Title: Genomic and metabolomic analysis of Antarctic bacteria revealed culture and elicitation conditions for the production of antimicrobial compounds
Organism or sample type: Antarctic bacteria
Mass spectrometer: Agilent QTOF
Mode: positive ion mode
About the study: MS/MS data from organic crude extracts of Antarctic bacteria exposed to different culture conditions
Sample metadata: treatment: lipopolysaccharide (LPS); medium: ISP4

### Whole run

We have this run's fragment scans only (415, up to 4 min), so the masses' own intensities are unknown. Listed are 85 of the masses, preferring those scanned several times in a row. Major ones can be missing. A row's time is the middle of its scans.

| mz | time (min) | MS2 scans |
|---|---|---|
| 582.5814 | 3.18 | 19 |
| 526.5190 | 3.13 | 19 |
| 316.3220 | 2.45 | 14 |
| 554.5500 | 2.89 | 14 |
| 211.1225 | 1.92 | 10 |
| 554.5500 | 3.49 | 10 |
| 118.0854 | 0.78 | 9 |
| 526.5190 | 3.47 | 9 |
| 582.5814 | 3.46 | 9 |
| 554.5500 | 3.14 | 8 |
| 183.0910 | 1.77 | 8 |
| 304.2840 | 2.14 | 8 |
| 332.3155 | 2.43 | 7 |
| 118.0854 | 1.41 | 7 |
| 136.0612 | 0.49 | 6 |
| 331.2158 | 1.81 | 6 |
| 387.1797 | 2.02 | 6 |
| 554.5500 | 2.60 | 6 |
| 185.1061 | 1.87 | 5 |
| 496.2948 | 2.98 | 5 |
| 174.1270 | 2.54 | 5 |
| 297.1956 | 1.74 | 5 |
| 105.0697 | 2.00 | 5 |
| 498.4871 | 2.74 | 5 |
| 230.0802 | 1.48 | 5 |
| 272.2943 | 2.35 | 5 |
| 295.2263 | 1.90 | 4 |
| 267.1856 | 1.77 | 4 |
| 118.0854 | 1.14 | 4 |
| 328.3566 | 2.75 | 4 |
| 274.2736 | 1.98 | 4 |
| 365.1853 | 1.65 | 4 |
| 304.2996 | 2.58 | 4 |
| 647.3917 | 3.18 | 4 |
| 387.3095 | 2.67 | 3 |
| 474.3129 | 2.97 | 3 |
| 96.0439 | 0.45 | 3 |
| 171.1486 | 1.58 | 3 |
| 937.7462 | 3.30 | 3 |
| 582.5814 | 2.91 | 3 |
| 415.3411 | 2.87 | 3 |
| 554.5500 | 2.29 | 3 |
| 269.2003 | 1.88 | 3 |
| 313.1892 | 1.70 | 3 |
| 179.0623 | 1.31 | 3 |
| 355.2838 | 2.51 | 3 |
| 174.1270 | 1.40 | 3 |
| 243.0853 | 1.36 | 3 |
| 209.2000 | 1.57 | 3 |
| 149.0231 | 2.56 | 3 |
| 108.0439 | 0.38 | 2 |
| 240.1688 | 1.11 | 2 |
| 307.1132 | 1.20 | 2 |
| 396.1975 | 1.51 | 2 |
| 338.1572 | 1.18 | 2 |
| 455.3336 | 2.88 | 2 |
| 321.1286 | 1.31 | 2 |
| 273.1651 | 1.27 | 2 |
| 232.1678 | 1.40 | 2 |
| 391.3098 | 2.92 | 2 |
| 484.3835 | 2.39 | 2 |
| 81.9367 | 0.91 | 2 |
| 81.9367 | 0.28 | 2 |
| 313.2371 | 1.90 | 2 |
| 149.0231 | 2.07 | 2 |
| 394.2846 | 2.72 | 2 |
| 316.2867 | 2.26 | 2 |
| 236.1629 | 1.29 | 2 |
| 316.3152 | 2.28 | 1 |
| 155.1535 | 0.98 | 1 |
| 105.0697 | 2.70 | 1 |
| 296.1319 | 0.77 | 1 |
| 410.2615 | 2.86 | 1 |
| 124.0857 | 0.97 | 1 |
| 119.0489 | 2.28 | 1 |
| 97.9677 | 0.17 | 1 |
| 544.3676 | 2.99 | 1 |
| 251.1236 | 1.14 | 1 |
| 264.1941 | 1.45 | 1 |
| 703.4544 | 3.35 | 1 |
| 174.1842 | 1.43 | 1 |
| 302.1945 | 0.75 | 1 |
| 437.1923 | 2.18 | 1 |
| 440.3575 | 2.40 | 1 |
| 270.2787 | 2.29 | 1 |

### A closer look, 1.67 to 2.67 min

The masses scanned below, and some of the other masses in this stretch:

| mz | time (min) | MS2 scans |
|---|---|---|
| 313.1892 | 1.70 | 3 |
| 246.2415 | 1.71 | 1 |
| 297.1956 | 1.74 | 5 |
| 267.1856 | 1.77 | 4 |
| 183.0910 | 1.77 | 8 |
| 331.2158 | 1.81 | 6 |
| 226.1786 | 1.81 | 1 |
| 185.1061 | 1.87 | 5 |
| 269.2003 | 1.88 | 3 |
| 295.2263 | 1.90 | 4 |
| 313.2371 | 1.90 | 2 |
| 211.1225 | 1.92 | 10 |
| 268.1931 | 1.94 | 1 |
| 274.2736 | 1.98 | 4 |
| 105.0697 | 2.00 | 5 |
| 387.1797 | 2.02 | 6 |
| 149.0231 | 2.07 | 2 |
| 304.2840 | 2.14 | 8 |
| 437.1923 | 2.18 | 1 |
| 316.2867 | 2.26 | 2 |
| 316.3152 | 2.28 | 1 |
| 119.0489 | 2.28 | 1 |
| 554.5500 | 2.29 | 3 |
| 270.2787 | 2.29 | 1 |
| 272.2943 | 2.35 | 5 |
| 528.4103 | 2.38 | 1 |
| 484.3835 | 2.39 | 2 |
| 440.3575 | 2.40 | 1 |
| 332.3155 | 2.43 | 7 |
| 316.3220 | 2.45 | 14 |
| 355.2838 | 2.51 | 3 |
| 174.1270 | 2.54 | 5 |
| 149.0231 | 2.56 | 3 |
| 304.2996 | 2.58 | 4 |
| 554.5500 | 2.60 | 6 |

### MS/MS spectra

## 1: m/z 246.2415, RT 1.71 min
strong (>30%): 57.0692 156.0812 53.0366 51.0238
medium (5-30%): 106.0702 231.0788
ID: Best ion formula, uncertain: C14H32NO2+. Some main peaks are unassigned, so the spectrum may be mixed.

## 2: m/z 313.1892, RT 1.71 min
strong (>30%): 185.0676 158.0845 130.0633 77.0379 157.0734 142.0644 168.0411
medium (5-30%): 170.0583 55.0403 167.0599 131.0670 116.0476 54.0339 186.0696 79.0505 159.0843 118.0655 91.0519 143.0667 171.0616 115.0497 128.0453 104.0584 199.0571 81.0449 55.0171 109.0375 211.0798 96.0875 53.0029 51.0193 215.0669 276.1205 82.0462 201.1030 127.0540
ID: Best ion formula, uncertain: C19H25N2O2+. A better scan would help confirm this.
Assigned peaks: m/z 53.0029 C3HO+; m/z 54.0339 C3H4N+; m/z 55.0171 C3H3O+; m/z 77.0379 C6H5+; m/z 81.0449 C4H5N2+; m/z 115.0497 C4H7N2O2+ loss of C15H18; m/z 116.0476 C8H6N+ loss of C11H19NO2; m/z 118.0655 C8H8N+ loss of C11H17NO2; m/z 127.0540 C10H7+ loss of C9H18N2O2; m/z 130.0633 C9H8N+ loss of C10H17NO2; m/z 142.0644 C10H8N+ loss of C9H17NO2; m/z 167.0599 C11H7N2+ loss of C8H18O2; m/z 170.0583 C11H8NO+ loss of C8H17NO; m/z 201.1030 C12H13N2O+ loss of C7H12O

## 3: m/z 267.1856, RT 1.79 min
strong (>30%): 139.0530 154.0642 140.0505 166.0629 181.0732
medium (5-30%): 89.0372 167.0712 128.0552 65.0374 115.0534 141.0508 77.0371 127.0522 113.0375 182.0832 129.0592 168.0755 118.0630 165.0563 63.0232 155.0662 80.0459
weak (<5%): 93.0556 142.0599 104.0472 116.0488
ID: Likely calcium adduct ion: CaC14H29NO+.

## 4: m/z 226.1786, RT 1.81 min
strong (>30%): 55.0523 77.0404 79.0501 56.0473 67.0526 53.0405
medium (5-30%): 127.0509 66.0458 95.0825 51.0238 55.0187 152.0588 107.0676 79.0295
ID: Unknown.

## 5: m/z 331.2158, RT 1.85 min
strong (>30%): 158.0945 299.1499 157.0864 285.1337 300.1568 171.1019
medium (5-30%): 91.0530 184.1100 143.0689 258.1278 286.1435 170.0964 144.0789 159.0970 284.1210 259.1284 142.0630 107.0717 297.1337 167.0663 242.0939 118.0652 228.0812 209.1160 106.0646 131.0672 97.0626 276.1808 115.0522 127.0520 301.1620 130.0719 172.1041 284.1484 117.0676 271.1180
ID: [M]+ of C23H27N2; best candidate, uncertain: CN1C(=CC2=[N+](C)c3ccccc3C2(C)C)C(C)(C)c2ccccc21. Some main peaks are unassigned, so the spectrum may be mixed.

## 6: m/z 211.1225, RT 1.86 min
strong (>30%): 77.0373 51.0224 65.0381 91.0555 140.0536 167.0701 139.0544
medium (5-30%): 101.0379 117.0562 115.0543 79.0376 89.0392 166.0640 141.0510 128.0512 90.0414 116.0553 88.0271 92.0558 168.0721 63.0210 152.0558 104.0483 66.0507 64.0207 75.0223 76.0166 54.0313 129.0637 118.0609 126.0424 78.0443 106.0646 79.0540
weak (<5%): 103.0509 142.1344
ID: Likely formula C14H14N2 ([M+H]+, ion C14H15N2+).
Candidates for C14H14N2 [M+H]+, with the chance of each: 0.07 N,N-diphenylaziridin-1-amine, c1ccc(N(c2ccccc2)N2CC2)cc1; 0.05 2-ethenyl-1,1-diphenylhydrazine, C=CNN(c1ccccc1)c1ccccc1; 0.88 none of these
Assigned peaks: m/z 51.0224 C4H3+ loss of C10H12N2; m/z 65.0381 C5H5+ loss of C9H10N2; m/z 77.0373 C6H5+ loss of C8H10N2; m/z 79.0540 C6H7+ loss of C8H8N2; m/z 89.0392 C7H5+ loss of C7H10N2; m/z 91.0555 C7H7+ loss of C7H8N2; m/z 101.0379 C8H5+ loss of C6H10N2; m/z 104.0483 C7H6N+ loss of C7H9N; m/z 106.0646 C7H8N+ loss of C7H7N; m/z 115.0543 C9H7+ loss of C5H8N2; m/z 139.0544 C11H7+ loss of C3H8N2; m/z 166.0640 C12H8N+ loss of C2H7N

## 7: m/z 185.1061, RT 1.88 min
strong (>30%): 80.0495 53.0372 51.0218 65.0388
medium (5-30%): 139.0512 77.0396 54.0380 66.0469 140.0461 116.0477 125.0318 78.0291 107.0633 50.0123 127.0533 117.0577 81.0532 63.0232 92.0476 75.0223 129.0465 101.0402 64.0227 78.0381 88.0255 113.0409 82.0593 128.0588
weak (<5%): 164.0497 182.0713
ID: Likely formula C12H12N2 ([M+H]+, ion C12H13N2+).
Assigned peaks: m/z 51.0218 C4H3+ loss of C8H10N2; m/z 53.0372 C4H5+ loss of C8H8N2; m/z 63.0232 C5H3+ loss of C7H10N2; m/z 65.0388 C5H5+ loss of C7H8N2; m/z 77.0396 C6H5+ loss of C6H8N2; m/z 80.0495 C5H6N+ loss of C7H7N; m/z 92.0476 C6H6N+ loss of C6H7N; m/z 116.0477 C8H6N+ loss of C4H7N; m/z 127.0533 C10H7+ loss of C2H6N2

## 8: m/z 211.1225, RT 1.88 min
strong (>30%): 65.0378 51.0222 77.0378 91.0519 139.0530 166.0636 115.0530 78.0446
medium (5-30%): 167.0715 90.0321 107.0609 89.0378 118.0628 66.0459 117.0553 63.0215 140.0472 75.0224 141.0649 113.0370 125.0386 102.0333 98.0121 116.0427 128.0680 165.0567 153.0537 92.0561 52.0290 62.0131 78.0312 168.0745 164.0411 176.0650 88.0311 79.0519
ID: Likely formula C14H14N2 ([M+H]+, ion C14H15N2+).
Candidates for C14H14N2 [M+H]+, with the chance of each: 0.07 N,N-diphenylaziridin-1-amine, c1ccc(N(c2ccccc2)N2CC2)cc1; 0.05 2-ethenyl-1,1-diphenylhydrazine, C=CNN(c1ccccc1)c1ccccc1; 0.88 none of these
Assigned peaks: m/z 51.0222 C4H3+ loss of C10H12N2; m/z 63.0215 C5H3+ loss of C9H12N2; m/z 65.0378 C5H5+ loss of C9H10N2; m/z 77.0378 C6H5+ loss of C8H10N2; m/z 89.0378 C7H5+ loss of C7H10N2; m/z 90.0321 C6H4N+ loss of C8H11N; m/z 102.0333 C7H4N+ loss of C7H11N; m/z 107.0609 C6H7N2+ loss of C8H8; m/z 113.0370 C9H5+ loss of C5H10N2; m/z 115.0530 C9H7+ loss of C5H8N2; m/z 139.0530 C11H7+ loss of C3H8N2; m/z 166.0636 C12H8N+ loss of C2H7N

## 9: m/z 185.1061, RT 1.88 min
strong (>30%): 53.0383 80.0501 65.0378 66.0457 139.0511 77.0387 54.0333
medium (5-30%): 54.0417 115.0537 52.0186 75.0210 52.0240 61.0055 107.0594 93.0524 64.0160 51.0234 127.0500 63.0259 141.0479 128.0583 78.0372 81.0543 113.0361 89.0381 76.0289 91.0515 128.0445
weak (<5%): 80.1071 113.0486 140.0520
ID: Likely formula C12H12N2 ([M+H]+, ion C12H13N2+).
Assigned peaks: m/z 51.0234 C4H3+ loss of C8H10N2; m/z 52.0186 C3H2N+ loss of C9H11N; m/z 53.0383 C4H5+ loss of C8H8N2; m/z 54.0333 C3H4N+ loss of C9H9N; m/z 65.0378 C5H5+ loss of C7H8N2; m/z 77.0387 C6H5+ loss of C6H8N2; m/z 80.0501 C5H6N+ loss of C7H7N; m/z 89.0381 C7H5+ loss of C5H8N2; m/z 107.0594 C6H7N2+ loss of C6H6; m/z 115.0537 C9H7+ loss of C3H6N2

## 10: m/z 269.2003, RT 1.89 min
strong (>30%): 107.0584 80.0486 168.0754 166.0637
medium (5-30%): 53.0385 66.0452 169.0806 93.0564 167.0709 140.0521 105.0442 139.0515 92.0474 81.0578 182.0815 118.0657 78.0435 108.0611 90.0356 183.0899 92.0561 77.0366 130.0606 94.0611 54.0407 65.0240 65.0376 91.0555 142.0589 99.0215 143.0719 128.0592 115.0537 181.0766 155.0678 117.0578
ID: Likely 6PPD, CC(C)CC(C)Nc1ccc(Nc2ccccc2)cc1 (C18H24N2, [M+H]+). Likely class: Organonitrogen compounds.
Candidates for C18H24N2 [M+H]+, with the chance of each: 0.87 6PPD, CC(C)CC(C)Nc1ccc(Nc2ccccc2)cc1; 0.04 4-N-hexan-2-yl-1-N-phenylbenzene-1,4-diamine, CCCCC(C)Nc1ccc(Nc2ccccc2)cc1; 0.09 none of these
Assigned peaks: m/z 53.0385 C4H5+; m/z 65.0376 C5H5+; m/z 80.0486 C5H6N+ loss of C13H19N; m/z 91.0555 C7H7+ loss of C11H18N2; m/z 105.0442 C6H5N2+ loss of C12H20; m/z 107.0584 C6H7N2+ loss of C12H18; m/z 115.0537 C9H7+ loss of C9H18N2; m/z 118.0657 C8H8N+ loss of C10H17N; m/z 183.0899 C12H11N2+ loss of C6H14

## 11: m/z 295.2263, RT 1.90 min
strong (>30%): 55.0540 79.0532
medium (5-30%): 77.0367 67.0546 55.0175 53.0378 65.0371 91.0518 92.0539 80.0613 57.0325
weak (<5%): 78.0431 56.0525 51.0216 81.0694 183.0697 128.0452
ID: Likely formula C18H30O3 ([M+H]+, ion C18H31O3+).
Assigned peaks: m/z 51.0216 C4H3+; m/z 53.0378 C4H5+; m/z 55.0175 C3H3O+; m/z 55.0540 C4H7+; m/z 57.0325 C3H5O+; m/z 65.0371 C5H5+; m/z 67.0546 C5H7+; m/z 77.0367 C6H5+; m/z 79.0532 C6H7+; m/z 81.0694 C6H9+

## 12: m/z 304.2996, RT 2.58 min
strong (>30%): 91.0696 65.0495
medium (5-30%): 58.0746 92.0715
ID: Composition C21H38N+; not identified further. Some main peaks are unassigned, so the spectrum may be mixed.

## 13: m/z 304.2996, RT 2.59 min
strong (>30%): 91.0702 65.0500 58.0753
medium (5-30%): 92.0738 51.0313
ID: Composition C21H38N+; not identified further. Some main peaks are unassigned, so the spectrum may be mixed.

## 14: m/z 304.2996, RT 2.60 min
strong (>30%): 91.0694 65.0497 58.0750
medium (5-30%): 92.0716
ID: Composition C21H38N+; not identified further. Some main peaks are unassigned, so the spectrum may be mixed.

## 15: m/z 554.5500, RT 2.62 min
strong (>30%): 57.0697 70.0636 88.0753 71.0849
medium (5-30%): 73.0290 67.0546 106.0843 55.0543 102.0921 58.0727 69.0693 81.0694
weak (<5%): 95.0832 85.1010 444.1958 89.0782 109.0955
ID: Best ion formula, uncertain: C35H72NO3+.
Assigned peaks: m/z 55.0543 C4H7+; m/z 57.0697 C4H9+; m/z 67.0546 C5H7+; m/z 69.0693 C5H9+; m/z 71.0849 C5H11+; m/z 73.0290 C3H5O2+; m/z 81.0694 C6H9+; m/z 85.1010 C6H13+

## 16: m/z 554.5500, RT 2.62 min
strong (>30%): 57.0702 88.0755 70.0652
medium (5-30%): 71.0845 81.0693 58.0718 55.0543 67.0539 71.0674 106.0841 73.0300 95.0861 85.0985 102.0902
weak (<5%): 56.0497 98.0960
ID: Best ion formula, uncertain: C35H72NO3+.
Assigned peaks: m/z 55.0543 C4H7+; m/z 57.0702 C4H9+; m/z 67.0539 C5H7+; m/z 71.0845 C5H11+; m/z 81.0693 C6H9+; m/z 95.0861 C7H11+

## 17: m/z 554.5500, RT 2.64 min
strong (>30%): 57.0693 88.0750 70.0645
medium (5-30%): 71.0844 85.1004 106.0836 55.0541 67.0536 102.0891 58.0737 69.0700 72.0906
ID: Best ion formula, uncertain: C35H72NO3+.
Assigned peaks: m/z 55.0541 C4H7+; m/z 57.0693 C4H9+; m/z 67.0536 C5H7+; m/z 69.0700 C5H9+; m/z 71.0844 C5H11+; m/z 85.1004 C6H13+

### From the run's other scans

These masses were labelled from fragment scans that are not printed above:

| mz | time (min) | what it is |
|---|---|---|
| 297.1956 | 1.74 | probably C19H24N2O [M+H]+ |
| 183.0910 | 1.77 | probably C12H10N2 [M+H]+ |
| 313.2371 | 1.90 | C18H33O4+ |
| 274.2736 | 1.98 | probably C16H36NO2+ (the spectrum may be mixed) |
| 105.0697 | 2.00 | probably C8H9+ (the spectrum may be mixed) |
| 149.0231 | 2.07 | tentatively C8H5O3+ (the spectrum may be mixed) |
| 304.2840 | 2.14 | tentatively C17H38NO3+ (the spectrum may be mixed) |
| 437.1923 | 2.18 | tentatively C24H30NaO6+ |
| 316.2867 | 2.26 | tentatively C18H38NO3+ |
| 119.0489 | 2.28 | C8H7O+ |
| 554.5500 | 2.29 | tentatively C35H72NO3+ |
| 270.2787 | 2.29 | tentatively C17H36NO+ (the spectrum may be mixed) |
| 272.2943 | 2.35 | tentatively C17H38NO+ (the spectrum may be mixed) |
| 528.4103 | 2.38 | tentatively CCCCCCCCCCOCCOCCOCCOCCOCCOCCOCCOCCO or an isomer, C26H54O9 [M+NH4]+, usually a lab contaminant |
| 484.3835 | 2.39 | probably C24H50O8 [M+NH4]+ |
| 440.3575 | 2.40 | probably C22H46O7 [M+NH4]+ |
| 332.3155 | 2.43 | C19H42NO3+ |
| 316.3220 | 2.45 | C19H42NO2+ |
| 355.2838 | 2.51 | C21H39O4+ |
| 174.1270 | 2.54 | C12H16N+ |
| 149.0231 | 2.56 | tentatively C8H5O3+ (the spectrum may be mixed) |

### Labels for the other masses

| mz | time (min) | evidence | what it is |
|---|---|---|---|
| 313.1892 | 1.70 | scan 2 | tentatively C19H25N2O2+ |
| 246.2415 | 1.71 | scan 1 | tentatively C14H32NO2+ (the spectrum may be mixed) |
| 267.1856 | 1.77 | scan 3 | probably a calcium adduct ion |
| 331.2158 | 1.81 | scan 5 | tentatively CN1C(=CC2=[N+](C)c3ccccc3C2(C)C)C(C)(C)c2ccccc21, C23H27N2 [M]+ (the spectrum may be mixed), usually a lab contaminant |
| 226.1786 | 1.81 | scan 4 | unlabelled |
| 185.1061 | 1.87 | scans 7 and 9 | probably C12H12N2 [M+H]+ |
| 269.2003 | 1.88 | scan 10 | likely 6PPD, C18H24N2 [M+H]+, usually a lab contaminant |
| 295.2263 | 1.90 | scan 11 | probably C18H30O3 [M+H]+ |
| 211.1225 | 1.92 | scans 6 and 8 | probably C14H14N2 [M+H]+ |
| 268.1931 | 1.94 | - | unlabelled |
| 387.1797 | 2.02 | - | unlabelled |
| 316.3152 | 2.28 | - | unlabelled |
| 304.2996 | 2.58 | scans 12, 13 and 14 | probably C21H38N+ (the spectrum may be mixed) |
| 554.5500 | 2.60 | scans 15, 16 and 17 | tentatively C35H72NO3+ |